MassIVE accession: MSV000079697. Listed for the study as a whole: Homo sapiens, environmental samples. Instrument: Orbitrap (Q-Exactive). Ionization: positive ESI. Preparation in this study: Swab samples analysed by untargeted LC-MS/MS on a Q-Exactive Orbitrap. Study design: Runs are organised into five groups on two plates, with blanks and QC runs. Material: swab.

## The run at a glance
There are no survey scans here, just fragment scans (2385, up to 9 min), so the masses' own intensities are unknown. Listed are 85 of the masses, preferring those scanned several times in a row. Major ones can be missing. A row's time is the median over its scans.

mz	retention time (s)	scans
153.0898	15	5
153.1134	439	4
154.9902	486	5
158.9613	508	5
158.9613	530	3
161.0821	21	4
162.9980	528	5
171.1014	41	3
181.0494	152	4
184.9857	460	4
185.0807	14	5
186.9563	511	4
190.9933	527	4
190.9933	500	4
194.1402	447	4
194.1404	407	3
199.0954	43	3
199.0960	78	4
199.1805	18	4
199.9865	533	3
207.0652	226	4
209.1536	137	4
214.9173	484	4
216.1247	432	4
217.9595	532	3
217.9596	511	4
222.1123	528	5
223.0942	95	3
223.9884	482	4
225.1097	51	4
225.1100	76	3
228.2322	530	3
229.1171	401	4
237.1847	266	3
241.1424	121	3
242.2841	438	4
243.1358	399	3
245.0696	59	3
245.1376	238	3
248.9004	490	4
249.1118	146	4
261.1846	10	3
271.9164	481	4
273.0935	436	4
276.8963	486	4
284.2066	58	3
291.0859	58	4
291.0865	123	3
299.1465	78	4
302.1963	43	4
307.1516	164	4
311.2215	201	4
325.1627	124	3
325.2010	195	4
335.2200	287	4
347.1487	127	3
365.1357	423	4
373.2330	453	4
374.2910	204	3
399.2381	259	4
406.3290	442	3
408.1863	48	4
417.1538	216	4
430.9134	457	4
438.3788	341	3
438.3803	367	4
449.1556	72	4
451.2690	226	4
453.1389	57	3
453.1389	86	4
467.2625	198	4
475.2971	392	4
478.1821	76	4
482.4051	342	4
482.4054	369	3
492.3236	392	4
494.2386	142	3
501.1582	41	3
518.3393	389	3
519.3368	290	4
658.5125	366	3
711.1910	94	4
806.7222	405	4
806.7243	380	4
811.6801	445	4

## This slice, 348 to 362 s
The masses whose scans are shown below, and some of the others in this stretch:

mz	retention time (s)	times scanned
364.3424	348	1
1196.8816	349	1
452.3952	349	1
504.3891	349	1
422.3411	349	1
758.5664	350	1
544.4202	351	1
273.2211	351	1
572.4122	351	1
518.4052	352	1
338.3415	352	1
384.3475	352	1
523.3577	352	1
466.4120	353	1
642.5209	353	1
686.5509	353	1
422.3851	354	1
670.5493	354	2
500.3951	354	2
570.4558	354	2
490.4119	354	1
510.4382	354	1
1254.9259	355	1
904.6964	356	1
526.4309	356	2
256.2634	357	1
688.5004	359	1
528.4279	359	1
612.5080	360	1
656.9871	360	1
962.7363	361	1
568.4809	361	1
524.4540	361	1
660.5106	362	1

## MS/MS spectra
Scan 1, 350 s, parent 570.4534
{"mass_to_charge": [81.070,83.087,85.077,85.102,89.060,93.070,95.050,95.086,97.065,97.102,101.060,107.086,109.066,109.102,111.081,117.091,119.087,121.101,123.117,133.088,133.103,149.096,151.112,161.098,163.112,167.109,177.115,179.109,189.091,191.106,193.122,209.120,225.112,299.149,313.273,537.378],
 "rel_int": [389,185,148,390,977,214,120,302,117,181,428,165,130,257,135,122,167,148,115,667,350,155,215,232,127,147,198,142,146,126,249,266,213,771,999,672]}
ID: By mass alone: 163.112 C11H15O+, 151.112 C10H15O+, 123.117 C9H15+, 117.091 C6H13O2+, 111.081 C7H11O+, 109.102 C8H13+, 107.086 C8H11+, 101.060 C5H9O2+, 97.102 C7H13+, 97.065 C6H9O+, 95.086 C7H11+, 95.050 C6H7O+, 93.070 C7H9+, 89.060 C4H9O2+, 85.102 C6H13+, 81.070 C6H9+. Formula: undetermined. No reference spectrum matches.

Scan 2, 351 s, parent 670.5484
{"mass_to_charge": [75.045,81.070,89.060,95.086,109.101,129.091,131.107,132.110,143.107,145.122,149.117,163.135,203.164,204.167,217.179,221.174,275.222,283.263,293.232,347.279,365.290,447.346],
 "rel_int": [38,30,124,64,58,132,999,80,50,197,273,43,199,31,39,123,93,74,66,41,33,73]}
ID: Ion formula probably C35H76NO10+. This scan alone may not settle the call.
Annotated peaks:
- m/z 95.086 C7H11+
- m/z 109.101 C8H13+
- m/z 129.091 C7H13O2+
- m/z 131.107 C7H15O2+
- m/z 143.107 C8H15O2+
- m/z 145.122 C8H17O2+
- m/z 149.117 C7H17O3+
- m/z 203.164 C11H23O3+
- m/z 221.174 C11H25O4+
- m/z 275.222 C15H31O4+
- m/z 283.263 C18H35O2+
- m/z 293.232 C15H33O5+
- m/z 347.279 C19H39O5+

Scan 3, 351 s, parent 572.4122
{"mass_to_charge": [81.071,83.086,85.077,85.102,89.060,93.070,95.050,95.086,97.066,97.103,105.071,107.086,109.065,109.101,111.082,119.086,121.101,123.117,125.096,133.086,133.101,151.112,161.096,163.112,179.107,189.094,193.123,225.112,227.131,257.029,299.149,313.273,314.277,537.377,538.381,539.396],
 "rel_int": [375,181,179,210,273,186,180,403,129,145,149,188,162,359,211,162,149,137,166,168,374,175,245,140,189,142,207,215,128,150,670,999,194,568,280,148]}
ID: Ion formula probably C31H58NO8+.
Annotated peaks:
- m/z 83.086 C6H11+
- m/z 85.102 C6H13+
- m/z 93.070 C7H9+
- m/z 95.050 C6H7O+
- m/z 95.086 C7H11+
- m/z 107.086 C8H11+
- m/z 109.065 C7H9O+
- m/z 109.101 C8H13+
- m/z 119.086 C9H11+
- m/z 123.117 C9H15+
- m/z 151.112 C10H15O+
- m/z 161.096 C11H13O+
- m/z 163.112 C11H15O+
- m/z 179.107 C11H15O2+
- m/z 193.123 C12H17O2+
- m/z 225.112 C12H17O4+
- m/z 227.131 C15H17NO+•
- m/z 299.149 C15H23O6+
- m/z 313.273 C19H37O3+
- m/z 537.377 C31H53O7+ (loss of H2O + NH3)

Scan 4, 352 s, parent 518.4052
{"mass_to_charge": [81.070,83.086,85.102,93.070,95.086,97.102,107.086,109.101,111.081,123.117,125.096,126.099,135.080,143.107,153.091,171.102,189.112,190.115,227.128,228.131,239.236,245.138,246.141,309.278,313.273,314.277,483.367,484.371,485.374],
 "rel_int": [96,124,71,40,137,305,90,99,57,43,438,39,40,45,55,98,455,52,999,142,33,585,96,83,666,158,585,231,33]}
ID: Ion formula probably C28H56NO7+.
Annotated peaks:
- m/z 81.070 C6H9+
- m/z 83.086 C6H11+
- m/z 85.102 C6H13+
- m/z 95.086 C7H11+
- m/z 97.102 C7H13+
- m/z 107.086 C8H11+
- m/z 109.101 C8H13+
- m/z 111.081 C7H11O+
- m/z 123.117 C9H15+
- m/z 143.107 C8H15O2+
- m/z 153.091 C9H13O2+
- m/z 171.102 C9H15O3+
- m/z 189.112 C9H17O4+
- m/z 227.128 C12H19O4+
- m/z 245.138 C12H21O5+
- m/z 309.278 C20H37O2+
- m/z 313.273 C19H37O3+
- m/z 483.367 C28H51O6+ (loss of H2O + NH3)

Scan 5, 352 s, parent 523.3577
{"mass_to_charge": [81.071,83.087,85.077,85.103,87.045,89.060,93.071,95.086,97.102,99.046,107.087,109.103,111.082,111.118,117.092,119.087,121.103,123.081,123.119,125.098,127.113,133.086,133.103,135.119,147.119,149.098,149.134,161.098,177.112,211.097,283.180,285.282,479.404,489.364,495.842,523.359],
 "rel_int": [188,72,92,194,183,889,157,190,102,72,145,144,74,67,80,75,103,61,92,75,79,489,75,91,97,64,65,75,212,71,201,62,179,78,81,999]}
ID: By mass alone: 95.086 C7H11+, 89.060 C4H9O2+. Formula: undetermined. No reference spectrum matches.

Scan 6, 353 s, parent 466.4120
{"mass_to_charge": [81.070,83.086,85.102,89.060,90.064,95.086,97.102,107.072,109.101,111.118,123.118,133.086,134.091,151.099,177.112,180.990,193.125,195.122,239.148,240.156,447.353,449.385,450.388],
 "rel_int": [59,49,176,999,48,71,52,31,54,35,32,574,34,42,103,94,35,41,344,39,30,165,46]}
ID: Tentatively CCCCCCCCCCCCCCCOCCOCCOCCOCCOCCO or a related isomer (C25H52O6, [M+NH4]+). Likely class: Organooxygen compounds.
Annotated peaks:
- m/z 81.070 C6H9+
- m/z 83.086 C6H11+
- m/z 85.102 C6H13+
- m/z 95.086 C7H11+
- m/z 97.102 C7H13+
- m/z 109.101 C8H13+
- m/z 195.122 C8H19O5+
- m/z 239.148 C10H23O6+
- m/z 449.385 C25H53O6+ (loss of NH3)

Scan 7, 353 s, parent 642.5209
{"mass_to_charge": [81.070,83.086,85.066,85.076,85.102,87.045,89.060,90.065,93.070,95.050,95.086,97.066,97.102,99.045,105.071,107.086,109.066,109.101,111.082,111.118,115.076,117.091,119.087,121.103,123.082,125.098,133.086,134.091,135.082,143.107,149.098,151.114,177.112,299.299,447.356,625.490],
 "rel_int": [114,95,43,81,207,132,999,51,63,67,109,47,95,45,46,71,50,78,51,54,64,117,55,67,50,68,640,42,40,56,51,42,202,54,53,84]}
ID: By mass alone: 143.107 C8H15O2+, 117.091 C6H13O2+, 115.076 C6H11O2+, 109.101 C8H13+, 107.086 C8H11+, 97.102 C7H13+, 95.086 C7H11+, 95.050 C6H7O+, 93.070 C7H9+, 89.060 C4H9O2+, 87.045 C4H7O2+, 85.102 C6H13+, 85.076 C4H9N2+, 83.086 C6H11+, 81.070 C6H9+. Formula: undetermined. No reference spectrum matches.

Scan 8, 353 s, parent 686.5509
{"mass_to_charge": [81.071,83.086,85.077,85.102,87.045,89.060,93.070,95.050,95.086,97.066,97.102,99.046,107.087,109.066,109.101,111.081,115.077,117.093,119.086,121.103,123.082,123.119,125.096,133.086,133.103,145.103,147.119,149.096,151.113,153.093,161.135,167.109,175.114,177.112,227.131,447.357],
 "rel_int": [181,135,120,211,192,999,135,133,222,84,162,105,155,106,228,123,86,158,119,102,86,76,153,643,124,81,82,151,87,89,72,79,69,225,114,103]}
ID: By mass alone: 119.086 C9H11+, 111.081 C7H11O+, 109.101 C8H13+, 97.102 C7H13+, 95.086 C7H11+, 95.050 C6H7O+, 93.070 C7H9+, 89.060 C4H9O2+, 85.102 C6H13+, 83.086 C6H11+, 81.071 C6H9+. Formula: undetermined. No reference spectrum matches.

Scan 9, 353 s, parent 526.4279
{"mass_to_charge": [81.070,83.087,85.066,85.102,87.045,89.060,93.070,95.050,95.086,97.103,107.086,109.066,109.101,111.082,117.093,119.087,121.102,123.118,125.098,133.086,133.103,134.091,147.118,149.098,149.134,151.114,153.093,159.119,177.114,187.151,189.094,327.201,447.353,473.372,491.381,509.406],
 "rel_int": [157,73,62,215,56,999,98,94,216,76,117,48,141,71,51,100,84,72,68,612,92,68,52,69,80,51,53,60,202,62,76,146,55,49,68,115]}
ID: Ion formula probably C27H60NO8+. Likely class: Organooxygen compounds.
Annotated peaks:
- m/z 81.070 C6H9+
- m/z 85.102 C6H13+
- m/z 93.070 C7H9+
- m/z 95.050 C6H7O+
- m/z 95.086 C7H11+
- m/z 107.086 C8H11+
- m/z 109.101 C8H13+
- m/z 327.201 C14H31O8+
- m/z 509.406 C27H57O8+ (loss of NH3)

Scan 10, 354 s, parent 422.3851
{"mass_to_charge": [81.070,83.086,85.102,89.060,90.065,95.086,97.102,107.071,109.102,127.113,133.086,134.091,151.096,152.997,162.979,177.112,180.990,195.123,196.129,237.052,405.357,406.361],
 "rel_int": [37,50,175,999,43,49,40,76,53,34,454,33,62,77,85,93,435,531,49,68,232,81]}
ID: Tentatively 2-[2-[2-(2-pentadecoxyethoxy)ethoxy]ethoxy]ethanol, CCCCCCCCCCCCCCCOCCOCCOCCOCCO or a related isomer (C23H48O5, [M+NH4]+). Likely class: Organooxygen compounds.
Annotated peaks:
- m/z 83.086 C6H11+
- m/z 85.102 C6H13+
- m/z 95.086 C7H11+
- m/z 107.071 C4H11O3+
- m/z 109.102 C8H13+
- m/z 151.096 C6H15O4+
- m/z 195.123 C8H19O5+
- m/z 405.357 C23H49O5+ (loss of NH3)

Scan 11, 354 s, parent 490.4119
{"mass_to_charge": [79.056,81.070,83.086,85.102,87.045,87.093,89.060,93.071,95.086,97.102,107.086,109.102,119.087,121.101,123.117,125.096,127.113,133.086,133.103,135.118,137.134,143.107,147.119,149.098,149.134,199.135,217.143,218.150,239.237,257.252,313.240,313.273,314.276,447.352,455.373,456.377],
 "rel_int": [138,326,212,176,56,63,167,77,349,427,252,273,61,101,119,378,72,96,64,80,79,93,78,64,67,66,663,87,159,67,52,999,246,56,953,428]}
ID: Ion formula probably C27H56NO6+.
Annotated peaks:
- m/z 81.070 C6H9+
- m/z 83.086 C6H11+
- m/z 85.102 C6H13+
- m/z 95.086 C7H11+
- m/z 97.102 C7H13+
- m/z 107.086 C8H11+
- m/z 109.102 C8H13+
- m/z 123.117 C9H15+
- m/z 143.107 C8H15O2+
- m/z 217.143 C11H21O4+
- m/z 239.237 C16H31O+
- m/z 313.273 C19H37O3+
- m/z 455.373 C27H51O5+ (loss of H2O + NH3)

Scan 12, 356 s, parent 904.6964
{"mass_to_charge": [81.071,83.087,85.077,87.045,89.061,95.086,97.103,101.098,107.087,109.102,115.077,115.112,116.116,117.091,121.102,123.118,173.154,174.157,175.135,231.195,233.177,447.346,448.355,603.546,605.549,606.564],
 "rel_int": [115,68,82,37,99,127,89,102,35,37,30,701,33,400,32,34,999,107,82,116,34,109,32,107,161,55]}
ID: Ion formula probably C46H98NO15+.
Annotated peaks:
- m/z 81.071 C6H9+
- m/z 95.086 C7H11+
- m/z 115.112 C7H15O+
- m/z 117.091 C6H13O2+
- m/z 173.154 C10H21O2+
- m/z 231.195 C13H27O3+
- m/z 447.346 C28H47O4+
Structure candidates for C46H94O15 [M+NH4]+, most likely first:
- CCCCOCC(C)OCC(C)OCC(C)OCC(C)OCC(C)OCC(C)OCC(C)OCC(C)OCC(C)OCC(C)OCC(C)OCC(C)OCC(C)OCC(C)O (0.43)
- CCCCOC(C)COC(C)COC(C)COC(C)COC(C)COC(C)COC(C)COC(C)COC(C)COC(C)COC(C)COC(C)COC(C)COC(C)CO (0.09)
- not listed (0.48)

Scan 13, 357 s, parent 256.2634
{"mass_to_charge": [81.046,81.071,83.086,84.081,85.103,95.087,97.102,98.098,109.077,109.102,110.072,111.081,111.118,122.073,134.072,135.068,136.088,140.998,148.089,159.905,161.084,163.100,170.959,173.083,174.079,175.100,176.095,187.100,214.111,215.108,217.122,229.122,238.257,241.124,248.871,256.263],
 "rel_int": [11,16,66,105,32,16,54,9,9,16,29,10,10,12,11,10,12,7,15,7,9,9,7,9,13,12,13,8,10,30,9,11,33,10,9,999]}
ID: The ion is C16H34NO+.

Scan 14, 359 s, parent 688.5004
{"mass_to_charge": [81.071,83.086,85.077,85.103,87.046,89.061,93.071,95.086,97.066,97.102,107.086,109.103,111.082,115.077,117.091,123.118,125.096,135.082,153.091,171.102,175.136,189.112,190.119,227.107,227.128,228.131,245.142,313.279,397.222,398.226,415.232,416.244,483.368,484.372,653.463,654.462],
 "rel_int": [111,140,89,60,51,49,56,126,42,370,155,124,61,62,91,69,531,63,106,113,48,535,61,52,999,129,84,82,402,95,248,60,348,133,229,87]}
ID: Ion formula probably C37H70NO10+.
Annotated peaks:
- m/z 83.086 C6H11+
- m/z 95.086 C7H11+
- m/z 97.102 C7H13+
- m/z 107.086 C8H11+
- m/z 117.091 C6H13O2+
- m/z 153.091 C9H13O2+
- m/z 171.102 C9H15O3+
- m/z 189.112 C9H17O4+
- m/z 227.107 C15H15O2+
- m/z 227.128 C12H19O4+
- m/z 415.232 C21H35O8+
- m/z 483.368 C28H51O6+
- m/z 653.463 C37H65O9+ (loss of H2O + NH3)

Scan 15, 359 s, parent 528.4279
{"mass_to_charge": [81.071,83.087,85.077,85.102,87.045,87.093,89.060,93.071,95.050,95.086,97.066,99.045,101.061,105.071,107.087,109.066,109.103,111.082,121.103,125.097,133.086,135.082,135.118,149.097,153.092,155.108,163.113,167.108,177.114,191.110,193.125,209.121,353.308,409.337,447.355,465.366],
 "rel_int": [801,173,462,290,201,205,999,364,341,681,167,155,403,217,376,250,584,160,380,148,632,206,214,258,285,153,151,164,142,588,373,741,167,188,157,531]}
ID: Ion formula probably C30H58NO6+. This scan alone may not settle the call.

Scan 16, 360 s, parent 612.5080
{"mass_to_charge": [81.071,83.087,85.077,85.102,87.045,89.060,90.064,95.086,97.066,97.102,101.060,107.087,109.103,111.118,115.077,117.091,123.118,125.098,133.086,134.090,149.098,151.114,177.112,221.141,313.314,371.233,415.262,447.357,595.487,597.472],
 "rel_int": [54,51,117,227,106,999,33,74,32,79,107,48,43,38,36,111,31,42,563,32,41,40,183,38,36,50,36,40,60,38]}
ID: By mass alone: 117.091 C6H13O2+, 101.060 C5H9O2+, 97.102 C7H13+, 95.086 C7H11+, 89.060 C4H9O2+, 85.102 C6H13+, 85.077 C4H9N2+. Formula: undetermined. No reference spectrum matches.

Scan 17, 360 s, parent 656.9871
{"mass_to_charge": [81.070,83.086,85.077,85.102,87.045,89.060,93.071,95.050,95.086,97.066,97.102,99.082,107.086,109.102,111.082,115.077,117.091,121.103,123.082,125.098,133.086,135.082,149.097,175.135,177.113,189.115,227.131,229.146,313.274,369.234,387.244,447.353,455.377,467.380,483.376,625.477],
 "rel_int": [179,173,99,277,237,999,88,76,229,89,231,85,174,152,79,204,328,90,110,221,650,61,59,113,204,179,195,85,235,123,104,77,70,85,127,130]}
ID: By mass alone: 117.091 C6H13O2+, 109.102 C8H13+, 107.086 C8H11+, 97.102 C7H13+, 95.086 C7H11+, 89.060 C4H9O2+, 87.045 C4H7O2+, 85.102 C6H13+, 83.086 C6H11+, 81.070 C6H9+. Formula: undetermined. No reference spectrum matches.

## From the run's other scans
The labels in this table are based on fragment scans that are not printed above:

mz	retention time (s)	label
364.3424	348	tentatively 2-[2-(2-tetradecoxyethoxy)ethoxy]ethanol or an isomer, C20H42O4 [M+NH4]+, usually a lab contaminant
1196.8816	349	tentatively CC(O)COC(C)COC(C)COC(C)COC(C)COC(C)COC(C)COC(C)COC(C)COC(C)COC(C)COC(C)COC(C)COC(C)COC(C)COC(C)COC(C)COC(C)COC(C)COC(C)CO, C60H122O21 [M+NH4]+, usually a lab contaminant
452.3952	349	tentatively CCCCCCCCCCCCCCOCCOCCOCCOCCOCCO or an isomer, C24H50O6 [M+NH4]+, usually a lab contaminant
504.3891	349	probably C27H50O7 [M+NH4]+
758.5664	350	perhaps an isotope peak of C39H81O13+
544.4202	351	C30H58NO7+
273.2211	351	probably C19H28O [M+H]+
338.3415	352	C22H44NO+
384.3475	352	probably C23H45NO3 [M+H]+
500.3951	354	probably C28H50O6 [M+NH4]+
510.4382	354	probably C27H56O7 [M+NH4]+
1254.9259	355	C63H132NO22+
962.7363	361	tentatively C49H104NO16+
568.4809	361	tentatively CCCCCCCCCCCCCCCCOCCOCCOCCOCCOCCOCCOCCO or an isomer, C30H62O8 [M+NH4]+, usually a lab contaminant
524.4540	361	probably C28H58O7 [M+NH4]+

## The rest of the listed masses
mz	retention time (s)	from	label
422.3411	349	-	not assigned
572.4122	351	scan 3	tentatively C31H58NO8+
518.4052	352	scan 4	tentatively C28H56NO7+
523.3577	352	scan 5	not assigned
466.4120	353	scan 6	tentatively CCCCCCCCCCCCCCCOCCOCCOCCOCCOCCO or an isomer, C25H52O6 [M+NH4]+, usually a lab contaminant
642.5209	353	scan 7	not assigned
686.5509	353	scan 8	not assigned
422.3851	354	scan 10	tentatively 2-[2-[2-(2-pentadecoxyethoxy)ethoxy]ethoxy]ethanol or an isomer, C23H48O5 [M+NH4]+, usually a lab contaminant
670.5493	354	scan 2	tentatively C35H76NO10+
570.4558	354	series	probably an ethoxylated polymer, one of a series 44.026 Da apart in neutral mass
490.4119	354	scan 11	tentatively C27H56NO6+
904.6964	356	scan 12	tentatively C46H98NO15+
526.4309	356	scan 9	tentatively C27H60NO8+, in a PEG-type series, so probably a contaminant
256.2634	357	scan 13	probably C16H34NO+
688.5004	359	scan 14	tentatively C37H70NO10+
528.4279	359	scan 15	tentatively C30H58NO6+
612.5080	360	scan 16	not assigned
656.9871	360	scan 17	not assigned
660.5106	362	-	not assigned